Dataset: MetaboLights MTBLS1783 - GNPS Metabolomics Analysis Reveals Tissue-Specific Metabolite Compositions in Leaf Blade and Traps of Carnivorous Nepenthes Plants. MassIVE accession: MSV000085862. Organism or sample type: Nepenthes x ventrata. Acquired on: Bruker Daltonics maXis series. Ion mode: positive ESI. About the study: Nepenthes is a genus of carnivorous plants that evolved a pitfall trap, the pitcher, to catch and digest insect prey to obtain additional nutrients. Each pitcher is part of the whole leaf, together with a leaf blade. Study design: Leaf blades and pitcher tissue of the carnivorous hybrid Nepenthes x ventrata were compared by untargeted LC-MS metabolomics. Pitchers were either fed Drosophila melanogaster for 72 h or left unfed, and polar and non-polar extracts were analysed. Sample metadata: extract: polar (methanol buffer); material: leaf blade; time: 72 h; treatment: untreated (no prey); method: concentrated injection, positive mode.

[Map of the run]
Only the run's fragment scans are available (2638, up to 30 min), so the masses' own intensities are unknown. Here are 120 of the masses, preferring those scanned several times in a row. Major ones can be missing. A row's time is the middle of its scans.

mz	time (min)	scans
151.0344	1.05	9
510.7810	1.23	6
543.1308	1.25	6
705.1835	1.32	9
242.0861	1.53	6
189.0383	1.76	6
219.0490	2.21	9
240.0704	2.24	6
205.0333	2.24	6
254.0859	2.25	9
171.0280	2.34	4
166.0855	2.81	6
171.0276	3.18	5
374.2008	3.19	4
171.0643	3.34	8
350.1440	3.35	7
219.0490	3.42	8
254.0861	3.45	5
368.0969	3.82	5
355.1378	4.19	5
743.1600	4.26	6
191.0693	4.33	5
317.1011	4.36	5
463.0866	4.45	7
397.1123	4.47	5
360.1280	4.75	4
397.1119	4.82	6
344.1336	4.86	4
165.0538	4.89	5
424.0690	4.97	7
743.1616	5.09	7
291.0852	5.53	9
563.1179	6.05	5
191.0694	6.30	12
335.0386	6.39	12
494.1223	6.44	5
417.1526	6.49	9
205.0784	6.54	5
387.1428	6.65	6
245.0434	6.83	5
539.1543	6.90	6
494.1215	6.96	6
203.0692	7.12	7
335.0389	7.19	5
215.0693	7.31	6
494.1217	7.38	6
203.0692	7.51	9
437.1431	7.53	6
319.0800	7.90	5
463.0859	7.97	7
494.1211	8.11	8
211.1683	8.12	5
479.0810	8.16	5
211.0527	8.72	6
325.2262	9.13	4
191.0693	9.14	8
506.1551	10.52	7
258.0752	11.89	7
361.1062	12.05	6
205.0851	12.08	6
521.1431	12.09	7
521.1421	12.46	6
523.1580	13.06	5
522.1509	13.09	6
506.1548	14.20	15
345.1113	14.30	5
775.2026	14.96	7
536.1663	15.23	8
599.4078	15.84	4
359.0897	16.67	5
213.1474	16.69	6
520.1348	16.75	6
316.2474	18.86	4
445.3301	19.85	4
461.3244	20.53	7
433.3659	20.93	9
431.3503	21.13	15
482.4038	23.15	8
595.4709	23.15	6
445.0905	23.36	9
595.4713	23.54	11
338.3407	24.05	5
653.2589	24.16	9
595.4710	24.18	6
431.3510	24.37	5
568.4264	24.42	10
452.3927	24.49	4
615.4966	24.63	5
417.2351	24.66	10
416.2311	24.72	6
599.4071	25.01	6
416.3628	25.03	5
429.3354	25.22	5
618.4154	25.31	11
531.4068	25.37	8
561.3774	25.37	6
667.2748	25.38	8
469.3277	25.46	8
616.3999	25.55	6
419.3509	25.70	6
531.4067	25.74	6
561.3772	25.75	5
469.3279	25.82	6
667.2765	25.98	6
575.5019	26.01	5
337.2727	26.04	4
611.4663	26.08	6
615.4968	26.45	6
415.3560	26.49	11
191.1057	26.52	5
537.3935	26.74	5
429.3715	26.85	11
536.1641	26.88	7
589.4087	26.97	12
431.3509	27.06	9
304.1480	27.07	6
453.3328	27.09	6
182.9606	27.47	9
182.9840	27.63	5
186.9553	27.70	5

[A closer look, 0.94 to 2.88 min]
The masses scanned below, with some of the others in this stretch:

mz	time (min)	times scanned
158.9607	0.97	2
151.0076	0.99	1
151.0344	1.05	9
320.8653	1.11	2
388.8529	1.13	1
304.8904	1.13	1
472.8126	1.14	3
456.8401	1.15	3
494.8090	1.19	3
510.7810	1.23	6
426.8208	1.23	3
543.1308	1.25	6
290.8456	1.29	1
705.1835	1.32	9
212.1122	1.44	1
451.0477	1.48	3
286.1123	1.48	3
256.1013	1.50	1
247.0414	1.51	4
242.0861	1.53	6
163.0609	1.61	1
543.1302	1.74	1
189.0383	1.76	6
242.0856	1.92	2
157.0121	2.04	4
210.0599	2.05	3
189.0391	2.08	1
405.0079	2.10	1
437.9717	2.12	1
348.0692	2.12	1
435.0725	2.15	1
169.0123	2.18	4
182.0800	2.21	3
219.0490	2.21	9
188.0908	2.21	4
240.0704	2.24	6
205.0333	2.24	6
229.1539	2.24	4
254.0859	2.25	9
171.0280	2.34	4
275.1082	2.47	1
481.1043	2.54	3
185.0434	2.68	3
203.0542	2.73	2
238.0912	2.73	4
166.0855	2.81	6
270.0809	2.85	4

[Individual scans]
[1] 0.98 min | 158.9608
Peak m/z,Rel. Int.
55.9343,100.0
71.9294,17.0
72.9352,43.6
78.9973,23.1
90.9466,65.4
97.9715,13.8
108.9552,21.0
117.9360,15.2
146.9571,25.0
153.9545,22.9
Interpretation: Reads as inorganic or metal-containing ion.

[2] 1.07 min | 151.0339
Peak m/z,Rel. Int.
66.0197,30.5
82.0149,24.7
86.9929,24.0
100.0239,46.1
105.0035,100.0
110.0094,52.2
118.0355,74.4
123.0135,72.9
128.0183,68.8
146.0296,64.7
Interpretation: Likely magnesium adduct ion: MgC5H7N2O2+.

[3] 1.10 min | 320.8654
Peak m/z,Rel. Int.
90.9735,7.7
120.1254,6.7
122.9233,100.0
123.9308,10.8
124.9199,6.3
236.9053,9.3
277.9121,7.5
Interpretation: Reads as inorganic or metal-containing ion.

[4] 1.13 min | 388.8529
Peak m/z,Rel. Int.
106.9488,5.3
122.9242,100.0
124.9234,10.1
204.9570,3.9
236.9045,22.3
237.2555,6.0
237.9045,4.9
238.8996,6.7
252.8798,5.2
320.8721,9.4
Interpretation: Reads as inorganic or metal-containing ion.

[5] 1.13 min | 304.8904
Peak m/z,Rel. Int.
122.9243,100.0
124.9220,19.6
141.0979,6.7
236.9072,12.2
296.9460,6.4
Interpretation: Reads as inorganic or metal-containing ion. This scan alone may not settle the call.

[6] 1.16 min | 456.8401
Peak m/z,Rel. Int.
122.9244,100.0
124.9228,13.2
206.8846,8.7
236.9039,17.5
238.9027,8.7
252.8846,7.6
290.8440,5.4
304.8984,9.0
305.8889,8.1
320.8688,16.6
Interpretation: Reads as inorganic or metal-containing ion.

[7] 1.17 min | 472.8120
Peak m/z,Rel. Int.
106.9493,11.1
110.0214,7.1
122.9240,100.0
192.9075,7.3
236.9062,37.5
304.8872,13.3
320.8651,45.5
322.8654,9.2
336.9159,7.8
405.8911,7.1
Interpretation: Reads as inorganic or metal-containing ion.

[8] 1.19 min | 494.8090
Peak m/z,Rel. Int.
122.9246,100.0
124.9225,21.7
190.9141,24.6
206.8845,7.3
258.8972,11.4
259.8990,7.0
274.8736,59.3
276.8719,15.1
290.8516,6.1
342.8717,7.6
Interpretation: Reads as inorganic or metal-containing ion.

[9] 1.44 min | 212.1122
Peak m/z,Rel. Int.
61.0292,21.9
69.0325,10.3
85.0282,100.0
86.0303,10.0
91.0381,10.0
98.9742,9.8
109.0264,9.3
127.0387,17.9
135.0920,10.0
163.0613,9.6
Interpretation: [M+NH4]+ of C7H14O6; probably Methyl beta-galactoside, COC1OC(CO)C(O)C(O)C1O or a near isomer.
Annotated peaks: 61.0292 C2H5O2+ loss of C5H13NO4; 69.0325 C4H5O+; 85.0282 C4H5O2+; 91.0381 C3H7O3+ loss of C4H11NO3; 127.0387 C6H7O3+
Candidates for C7H14O6 [M+NH4]+, with the chance of each: Methyl beta-galactoside, COC1OC(CO)C(O)C(O)C1O 39%; 6-O-Methyl-galactopyranose, COCC1OC(O)C(O)C(O)C1O 3%; other 58%

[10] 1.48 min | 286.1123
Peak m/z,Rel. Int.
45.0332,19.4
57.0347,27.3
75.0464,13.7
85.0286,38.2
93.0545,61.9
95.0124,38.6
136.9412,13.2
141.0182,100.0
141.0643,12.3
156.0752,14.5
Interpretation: Tentative composition C9H20NO9+.
Annotated peaks: 45.0332 C2H5O+; 85.0286 C4H5O2+; 93.0545 C3H9O3+ loss of C6H11NO6; 95.0124 C5H3O2+; 141.0182 C6H5O4+

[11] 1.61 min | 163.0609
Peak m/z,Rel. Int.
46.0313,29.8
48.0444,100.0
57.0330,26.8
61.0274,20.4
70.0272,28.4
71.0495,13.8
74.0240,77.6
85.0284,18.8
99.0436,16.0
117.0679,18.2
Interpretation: Fragments with one fitting formula: 99.0436 C5H7O2+, 85.0284 C4H5O2+, 57.0330 C3H5O+.

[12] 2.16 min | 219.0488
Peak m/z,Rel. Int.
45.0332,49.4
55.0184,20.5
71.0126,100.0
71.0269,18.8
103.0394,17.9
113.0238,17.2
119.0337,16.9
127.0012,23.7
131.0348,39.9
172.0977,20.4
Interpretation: Tentative composition C8H11O7+. This scan alone may not settle the call.
Annotated peaks: 45.0332 C2H5O+ loss of C6H6O6; 55.0184 C3H3O+ loss of C5H8O6; 71.0126 C3H3O2+ loss of C5H8O5; 103.0394 C4H7O3+ loss of C4H4O4; 113.0238 C5H5O3+ loss of C3H6O4; 119.0337 C4H7O4+ loss of C4H4O3; 127.0012 C5H3O4+ loss of C3H8O3
Candidates for C8H10O7 [M+H]+, with the chance of each: CC(=O)OC1OC2C(O)C(=O)OC2C1O 11%; dimethyl (2S,3S)-3-hydroxy-5-oxooxolane-2,3-dicarboxylate, COC(=O)C1OC(=O)CC1(O)C(=O)OC (in silico) 3%; other 86%

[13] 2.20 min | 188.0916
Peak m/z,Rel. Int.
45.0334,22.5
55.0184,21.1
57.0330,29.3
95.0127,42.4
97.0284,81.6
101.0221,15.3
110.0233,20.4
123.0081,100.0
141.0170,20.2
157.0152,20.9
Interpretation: Tentative composition C8H14NO4+. This scan alone may not settle the call.
Annotated peaks: 45.0334 C2H5O+ loss of C6H9NO3; 55.0184 C3H3O+ loss of C5H11NO3; 57.0330 C3H5O+ loss of C5H9NO3; 95.0127 C5H3O2+; 97.0284 C5H5O2+ loss of C3H9NO2; 101.0221 C4H5O3+ loss of C4H9NO; 110.0233 C5H4NO2+

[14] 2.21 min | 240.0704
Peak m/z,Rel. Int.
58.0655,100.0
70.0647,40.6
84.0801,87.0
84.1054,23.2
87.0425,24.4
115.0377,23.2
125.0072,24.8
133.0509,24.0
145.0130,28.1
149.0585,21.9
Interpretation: Candidate ion formulas, none certain: C7H14NO8+ 0.53. If C7H14NO8+: fragments: 145.0130 C5H5O5+, 115.0377 C5H7O3+.

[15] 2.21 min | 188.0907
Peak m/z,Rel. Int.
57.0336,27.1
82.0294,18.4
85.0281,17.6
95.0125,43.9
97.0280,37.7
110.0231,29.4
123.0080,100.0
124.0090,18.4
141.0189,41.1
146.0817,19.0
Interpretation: Tentative composition C8H14NO4+. This scan alone may not settle the call.

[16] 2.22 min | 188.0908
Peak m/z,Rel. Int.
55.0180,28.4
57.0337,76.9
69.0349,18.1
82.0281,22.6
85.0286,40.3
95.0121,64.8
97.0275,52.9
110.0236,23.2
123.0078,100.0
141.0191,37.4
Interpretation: Tentative composition C8H14NO4+. This scan alone may not settle the call.
Annotated peaks: 55.0180 C3H3O+ loss of C5H11NO3; 57.0337 C3H5O+ loss of C5H9NO3; 82.0281 C4H4NO+ loss of C4H10O3; 85.0286 C4H5O2+ loss of C4H9NO2; 95.0121 C5H3O2+; 97.0275 C5H5O2+ loss of C3H9NO2; 110.0236 C5H4NO2+

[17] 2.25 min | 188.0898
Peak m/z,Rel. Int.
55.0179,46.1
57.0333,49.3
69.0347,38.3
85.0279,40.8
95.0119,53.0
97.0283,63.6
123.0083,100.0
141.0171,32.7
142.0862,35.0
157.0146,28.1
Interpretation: Fragments with one fitting formula: 142.0862 C7H12NO2+, 97.0283 C5H5O2+, 85.0279 C4H5O2+, 57.0333 C3H5O+, 55.0179 C3H3O+.

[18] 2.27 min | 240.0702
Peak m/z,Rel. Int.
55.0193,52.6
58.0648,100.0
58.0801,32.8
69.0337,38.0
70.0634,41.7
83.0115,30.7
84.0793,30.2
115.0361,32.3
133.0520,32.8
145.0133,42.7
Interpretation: Fragments with one fitting formula: 69.0337 C4H5O+, 58.0648 C3H8N+.

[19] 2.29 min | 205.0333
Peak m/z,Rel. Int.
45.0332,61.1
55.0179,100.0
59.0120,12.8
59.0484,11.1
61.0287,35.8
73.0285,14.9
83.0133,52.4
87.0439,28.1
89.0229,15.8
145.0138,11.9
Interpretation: C7H9O7+; most likely C7H8O7 as [M+H]+. No structure assigned.
Annotated peaks: 45.0332 C2H5O+ loss of C5H4O6; 55.0179 C3H3O+ loss of C4H6O6; 59.0120 C2H3O2+ loss of C5H6O5; 59.0484 C3H7O+ loss of C4H2O6; 61.0287 C2H5O2+ loss of C5H4O5; 73.0285 C3H5O2+ loss of C4H4O5; 83.0133 C4H3O2+ loss of C3H6O5; 87.0439 C4H7O2+ loss of C3H2O5; 89.0229 C3H5O3+ loss of C4H4O4
Candidates for C7H8O7 [M+H]+, with the chance of each: COC(=O)C(O)C1COC(=O)C(=O)O1 (in silico) 8%; dimethyl 2-oxo-1,3-dioxolane-4,5-dicarboxylate, COC(=O)C1OC(=O)OC1C(=O)OC 6%; COC(=O)C1OC(=O)C(=O)OC1CO (in silico) 3%; other 83%

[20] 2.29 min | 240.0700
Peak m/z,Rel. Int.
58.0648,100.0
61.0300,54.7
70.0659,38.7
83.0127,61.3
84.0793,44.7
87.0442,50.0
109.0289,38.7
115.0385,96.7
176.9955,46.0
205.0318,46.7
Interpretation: Fragments with one fitting formula: 115.0385 C5H7O3+, 87.0442 C4H7O2+, 83.0127 C4H3O2+, 58.0648 C3H8N+. Candidate ion formulas, none certain: C7H14NO8+ 0.16.

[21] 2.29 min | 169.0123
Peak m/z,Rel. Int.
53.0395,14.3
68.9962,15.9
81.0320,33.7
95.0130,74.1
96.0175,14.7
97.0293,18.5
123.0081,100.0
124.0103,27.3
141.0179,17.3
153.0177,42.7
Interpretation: C7H5O5+; most likely C7H4O5 as [M+H]+. No structure assigned.
Annotated peaks: 68.9962 C3HO2+ loss of C4H4O3; 95.0130 C5H3O2+ loss of C2H2O3; 141.0179 C6H5O4+ loss of CO

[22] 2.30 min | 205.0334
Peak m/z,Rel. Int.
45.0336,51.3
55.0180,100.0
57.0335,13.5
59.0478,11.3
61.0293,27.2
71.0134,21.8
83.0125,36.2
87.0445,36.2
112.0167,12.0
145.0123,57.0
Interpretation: Tentative composition C7H9O7+. This scan alone may not settle the call.
Annotated peaks: 45.0336 C2H5O+ loss of C5H4O6; 55.0180 C3H3O+ loss of C4H6O6; 57.0335 C3H5O+ loss of C4H4O6; 71.0134 C3H3O2+ loss of C4H6O5; 83.0125 C4H3O2+ loss of C3H6O5; 87.0445 C4H7O2+ loss of C3H2O5; 145.0123 C5H5O5+ loss of C2H4O2

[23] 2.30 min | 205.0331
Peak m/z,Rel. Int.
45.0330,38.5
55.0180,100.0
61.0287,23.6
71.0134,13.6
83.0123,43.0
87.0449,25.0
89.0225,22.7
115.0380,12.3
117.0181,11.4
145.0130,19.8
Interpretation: C7H9O7+; most likely C7H8O7 as [M+H]+. No structure assigned.
Annotated peaks: 45.0330 C2H5O+ loss of C5H4O6; 55.0180 C3H3O+ loss of C4H6O6; 61.0287 C2H5O2+ loss of C5H4O5; 71.0134 C3H3O2+ loss of C4H6O5; 83.0123 C4H3O2+ loss of C3H6O5; 89.0225 C3H5O3+ loss of C4H4O4; 115.0380 C5H7O3+ loss of C2H2O4; 117.0181 C4H5O4+ loss of C3H4O3; 145.0130 C5H5O5+ loss of C2H4O2
Candidates for C7H8O7 [M+H]+, with the chance of each: COC(=O)C(O)C1COC(=O)C(=O)O1 (in silico) 8%; dimethyl 2-oxo-1,3-dioxolane-4,5-dicarboxylate, COC(=O)C1OC(=O)OC1C(=O)OC 6%; COC(=O)C1OC(=O)C(=O)OC1CO (in silico) 3%; other 83%

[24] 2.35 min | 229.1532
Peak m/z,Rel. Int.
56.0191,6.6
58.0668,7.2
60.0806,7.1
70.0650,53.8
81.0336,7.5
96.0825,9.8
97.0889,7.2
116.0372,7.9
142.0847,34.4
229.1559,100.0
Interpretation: Fragments with one fitting formula: 81.0336 C5H5O+, 70.0650 C4H8N+, 60.0806 C3H10N+. Commonly read as 70.0650 (proline immonium), though other structures fit.

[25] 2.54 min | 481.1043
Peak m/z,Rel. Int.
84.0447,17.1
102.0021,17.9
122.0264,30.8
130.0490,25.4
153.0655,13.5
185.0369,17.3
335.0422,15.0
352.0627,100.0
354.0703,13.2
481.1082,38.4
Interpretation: Neutral losses: C5H7NO3 to 352.0627. Fragments with one fitting formula: 153.0655 C7H9N2O2+, 130.0490 C5H8NO3+.

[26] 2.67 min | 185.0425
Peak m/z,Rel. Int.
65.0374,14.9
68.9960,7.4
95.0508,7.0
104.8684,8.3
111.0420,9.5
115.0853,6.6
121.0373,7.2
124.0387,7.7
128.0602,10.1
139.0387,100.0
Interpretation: Fragments with one fitting formula: 139.0387 C7H7O3+, 124.0387 C6H6NO2+.

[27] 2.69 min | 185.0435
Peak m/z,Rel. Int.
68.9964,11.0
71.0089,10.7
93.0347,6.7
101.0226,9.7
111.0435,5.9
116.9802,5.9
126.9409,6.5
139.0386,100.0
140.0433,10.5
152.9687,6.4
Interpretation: C8H9O5+; most likely C8H8O5 as [M+H]+. No structure assigned.
Annotated peaks: 68.9964 C3HO2+ loss of C5H8O3; 101.0226 C4H5O3+ loss of C4H4O2; 111.0435 C6H7O2+ loss of C2H2O3; 139.0386 C7H7O3+ loss of CH2O2

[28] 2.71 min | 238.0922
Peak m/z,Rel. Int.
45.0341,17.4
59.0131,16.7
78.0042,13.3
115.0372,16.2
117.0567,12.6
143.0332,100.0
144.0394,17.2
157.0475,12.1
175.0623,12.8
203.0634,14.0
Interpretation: Tentative composition C8H16NO7+. This scan alone may not settle the call.

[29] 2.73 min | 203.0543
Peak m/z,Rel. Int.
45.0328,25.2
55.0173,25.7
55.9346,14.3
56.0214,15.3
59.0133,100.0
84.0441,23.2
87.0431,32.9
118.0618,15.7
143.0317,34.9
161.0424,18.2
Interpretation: Tentative composition C8H11O6+.
Annotated peaks: 45.0328 C2H5O+ loss of C6H6O5; 55.0173 C3H3O+ loss of C5H8O5; 59.0133 C2H3O2+ loss of C6H8O4; 87.0431 C4H7O2+ loss of C4H4O4
Candidates for C8H10O6 [M+H]+, with the chance of each: 3-acetyloxy-5-methoxy-5-oxopent-3-enoic acid, COC(=O)C=C(CC(=O)O)OC(C)=O 10%; dimethyl 5-oxooxolane-2,3-dicarboxylate, COC(=O)C1CC(=O)OC1C(=O)OC 5%; other 85%

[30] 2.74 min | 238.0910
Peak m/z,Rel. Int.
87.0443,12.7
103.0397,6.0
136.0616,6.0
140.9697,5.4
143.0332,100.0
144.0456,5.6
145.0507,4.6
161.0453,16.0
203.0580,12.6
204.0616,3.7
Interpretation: C8H16NO7+; most likely C8H12O7 as [M+NH4]+. No structure assigned. This scan alone may not settle the call.
Annotated peaks: 87.0443 C4H7O2+ loss of C4H9NO5; 143.0332 C6H7O4+
Candidates for C8H12O7 [M+NH4]+, with the chance of each: dimethyl (2R)-2-(formyloxymethyl)-2-hydroxybutanedioate, COC(=O)CC(O)(COC=O)C(=O)OC 6%; dimethyl citrate, COC(=O)CC(O)(CC(=O)O)C(=O)OC 5%; other 89%

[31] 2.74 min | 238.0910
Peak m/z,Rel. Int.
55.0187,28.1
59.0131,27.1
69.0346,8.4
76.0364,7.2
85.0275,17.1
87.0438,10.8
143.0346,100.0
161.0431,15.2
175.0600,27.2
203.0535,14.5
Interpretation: C8H16NO7+; most likely C8H12O7 as [M+NH4]+. No structure assigned. This scan alone may not settle the call.
Annotated peaks: 55.0187 C3H3O+ loss of C5H13NO6; 59.0131 C2H3O2+ loss of C6H13NO5; 85.0275 C4H5O2+ loss of C4H11NO5; 87.0438 C4H7O2+ loss of C4H9NO5; 161.0431 C6H9O5+ loss of C2H7NO2; 175.0600 C7H11O5+ loss of CH5NO2; 203.0535 C8H11O6+ loss of H2O + NH3

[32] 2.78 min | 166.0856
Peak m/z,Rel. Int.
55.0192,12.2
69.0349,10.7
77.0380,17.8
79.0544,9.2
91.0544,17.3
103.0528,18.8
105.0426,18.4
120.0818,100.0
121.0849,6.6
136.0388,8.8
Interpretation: The ion is C9H12NO2+.

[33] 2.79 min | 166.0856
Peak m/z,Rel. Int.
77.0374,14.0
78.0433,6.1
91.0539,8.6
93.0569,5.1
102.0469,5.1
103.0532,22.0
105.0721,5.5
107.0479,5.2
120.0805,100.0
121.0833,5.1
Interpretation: C9H12NO2+; most likely C9H11NO2 as [M+H]+. No structure assigned. This scan alone may not settle the call.
Annotated peaks: 77.0374 C6H5+ loss of C3H7NO2; 91.0539 C7H7+ loss of C2H5NO2; 103.0532 C8H7+ loss of CH5NO2; 107.0479 C7H7O+ loss of C2H5NO; 120.0805 C8H10N+ loss of CH2O2
Candidates for C9H11NO2 [M+H]+, with the chance of each: Phenylalanine, NC(Cc1ccccc1)C(=O)O 23%; other 77%

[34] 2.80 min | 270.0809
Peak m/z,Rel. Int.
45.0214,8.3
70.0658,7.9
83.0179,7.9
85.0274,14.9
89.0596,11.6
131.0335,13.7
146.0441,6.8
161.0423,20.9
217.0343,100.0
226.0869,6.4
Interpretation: C8H16NO9+; most likely C8H12O9 as [M+NH4]+. No structure assigned. This scan alone may not settle the call.
Annotated peaks: 85.0274 C4H5O2+ loss of C4H11NO7; 89.0596 C4H9O2+ loss of C4H7NO7; 131.0335 C5H7O4+ loss of C3H9NO5; 217.0343 C8H9O7+ loss of 2 H2O + NH3

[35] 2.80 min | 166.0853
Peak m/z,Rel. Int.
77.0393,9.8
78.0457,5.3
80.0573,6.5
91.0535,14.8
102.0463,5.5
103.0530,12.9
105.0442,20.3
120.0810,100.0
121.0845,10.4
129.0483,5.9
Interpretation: C9H12NO2+; most likely C9H11NO2 as [M+H]+. No structure assigned.
Annotated peaks: 77.0393 C6H5+ loss of C3H7NO2; 91.0535 C7H7+ loss of C2H5NO2; 103.0530 C8H7+ loss of CH5NO2; 120.0810 C8H10N+ loss of CH2O2
Candidates for C9H11NO2 [M+H]+, with the chance of each: Phenylalanine, NC(Cc1ccccc1)C(=O)O 29%; other 71%

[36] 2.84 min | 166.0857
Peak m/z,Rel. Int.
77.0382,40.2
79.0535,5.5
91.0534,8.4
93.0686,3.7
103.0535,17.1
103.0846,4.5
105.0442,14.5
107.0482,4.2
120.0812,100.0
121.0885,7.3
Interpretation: C9H12NO2+; most likely C9H11NO2 as [M+H]+. No structure assigned. This scan alone may not settle the call.
Annotated peaks: 77.0382 C6H5+ loss of C3H7NO2; 79.0535 C6H7+ loss of C3H5NO2; 91.0534 C7H7+ loss of C2H5NO2; 103.0535 C8H7+ loss of CH5NO2; 120.0812 C8H10N+ loss of CH2O2
Candidates for C9H11NO2 [M+H]+, with the chance of each: Phenylalanine, NC(Cc1ccccc1)C(=O)O 32%; 2-(3-aminophenyl)propanoic Acid, CC(C(=O)O)c1cccc(N)c1 3%; other 65%

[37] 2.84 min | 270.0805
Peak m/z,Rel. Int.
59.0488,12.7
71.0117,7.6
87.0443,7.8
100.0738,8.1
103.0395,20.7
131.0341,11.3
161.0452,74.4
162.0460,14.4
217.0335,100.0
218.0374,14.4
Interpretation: Fragments with one fitting formula: 87.0443 C4H7O2+, 59.0488 C3H7O+.

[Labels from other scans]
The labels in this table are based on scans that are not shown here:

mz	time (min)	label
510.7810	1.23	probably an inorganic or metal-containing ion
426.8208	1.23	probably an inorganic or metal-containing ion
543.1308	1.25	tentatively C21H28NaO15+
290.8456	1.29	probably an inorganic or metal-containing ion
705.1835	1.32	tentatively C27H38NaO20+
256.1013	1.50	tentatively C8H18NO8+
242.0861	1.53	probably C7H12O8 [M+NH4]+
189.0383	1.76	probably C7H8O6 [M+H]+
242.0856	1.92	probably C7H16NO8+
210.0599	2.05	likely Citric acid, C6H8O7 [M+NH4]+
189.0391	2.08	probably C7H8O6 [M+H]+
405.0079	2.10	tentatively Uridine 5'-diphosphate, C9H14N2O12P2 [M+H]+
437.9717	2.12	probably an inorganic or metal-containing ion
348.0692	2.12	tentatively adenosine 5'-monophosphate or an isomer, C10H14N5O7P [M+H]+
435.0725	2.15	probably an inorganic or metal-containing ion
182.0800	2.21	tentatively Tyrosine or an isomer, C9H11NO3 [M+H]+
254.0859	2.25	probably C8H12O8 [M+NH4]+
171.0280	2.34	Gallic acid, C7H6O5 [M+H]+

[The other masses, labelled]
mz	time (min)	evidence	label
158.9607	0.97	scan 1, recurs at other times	probably an inorganic or metal-containing ion (perhaps background, or a peak's tail)
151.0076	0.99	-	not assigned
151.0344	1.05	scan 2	probably a magnesium adduct ion
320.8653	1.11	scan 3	probably an inorganic or metal-containing ion
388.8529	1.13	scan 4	probably an inorganic or metal-containing ion
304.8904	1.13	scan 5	probably an inorganic or metal-containing ion
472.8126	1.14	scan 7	probably an inorganic or metal-containing ion
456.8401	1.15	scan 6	probably an inorganic or metal-containing ion
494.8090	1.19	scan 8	probably an inorganic or metal-containing ion
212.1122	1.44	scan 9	likely Methyl beta-galactoside or an isomer, C7H14O6 [M+NH4]+
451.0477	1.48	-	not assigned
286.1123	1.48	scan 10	tentatively C9H20NO9+
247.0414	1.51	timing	probably [M+Na]+ of the molecule that gives 242.0861 (C7H12O8)
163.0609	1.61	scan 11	not assigned
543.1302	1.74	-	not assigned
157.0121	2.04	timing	probably [M+H-2H2O]+ of the molecule that gives 210.0599 (likely Citric acid)
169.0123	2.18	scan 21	probably C7H4O5 [M+H]+
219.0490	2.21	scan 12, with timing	probably [M+H-H2O]+ of the molecule that gives 254.0859 (C8H12O8)
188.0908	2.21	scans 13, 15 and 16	tentatively C8H14NO4+
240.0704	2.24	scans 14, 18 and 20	not assigned
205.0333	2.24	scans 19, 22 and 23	probably C7H8O7 [M+H]+
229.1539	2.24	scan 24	not assigned
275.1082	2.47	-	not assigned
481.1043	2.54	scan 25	not assigned
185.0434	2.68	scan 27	probably C8H8O5 [M+H]+
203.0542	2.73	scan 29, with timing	probably [M+H-H2O]+ of the molecule that gives 238.0912 (C8H12O7)
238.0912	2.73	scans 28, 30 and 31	probably C8H12O7 [M+NH4]+
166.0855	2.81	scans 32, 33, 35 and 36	probably C9H11NO2 [M+H]+
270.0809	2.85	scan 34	probably C8H12O9 [M+NH4]+

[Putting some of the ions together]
- At 1.53 min, 2 masses probably come from one molecule, C7H12O8: 242.0861 [M+NH4]+ and 247.0414 [M+Na]+.
- At 2.05 min, 2 masses probably come from one molecule, likely Citric acid (C6H8O7): 210.0599 [M+NH4]+ and 157.0121 [M+H-2H2O]+.
- At 2.25 min, 2 masses probably come from one molecule, C8H12O8: 254.0859 [M+NH4]+ and 219.0490 [M+H-H2O]+.
- At 2.73 min, 2 masses probably come from one molecule, C8H12O7: 238.0912 [M+NH4]+ and 203.0542 [M+H-H2O]+.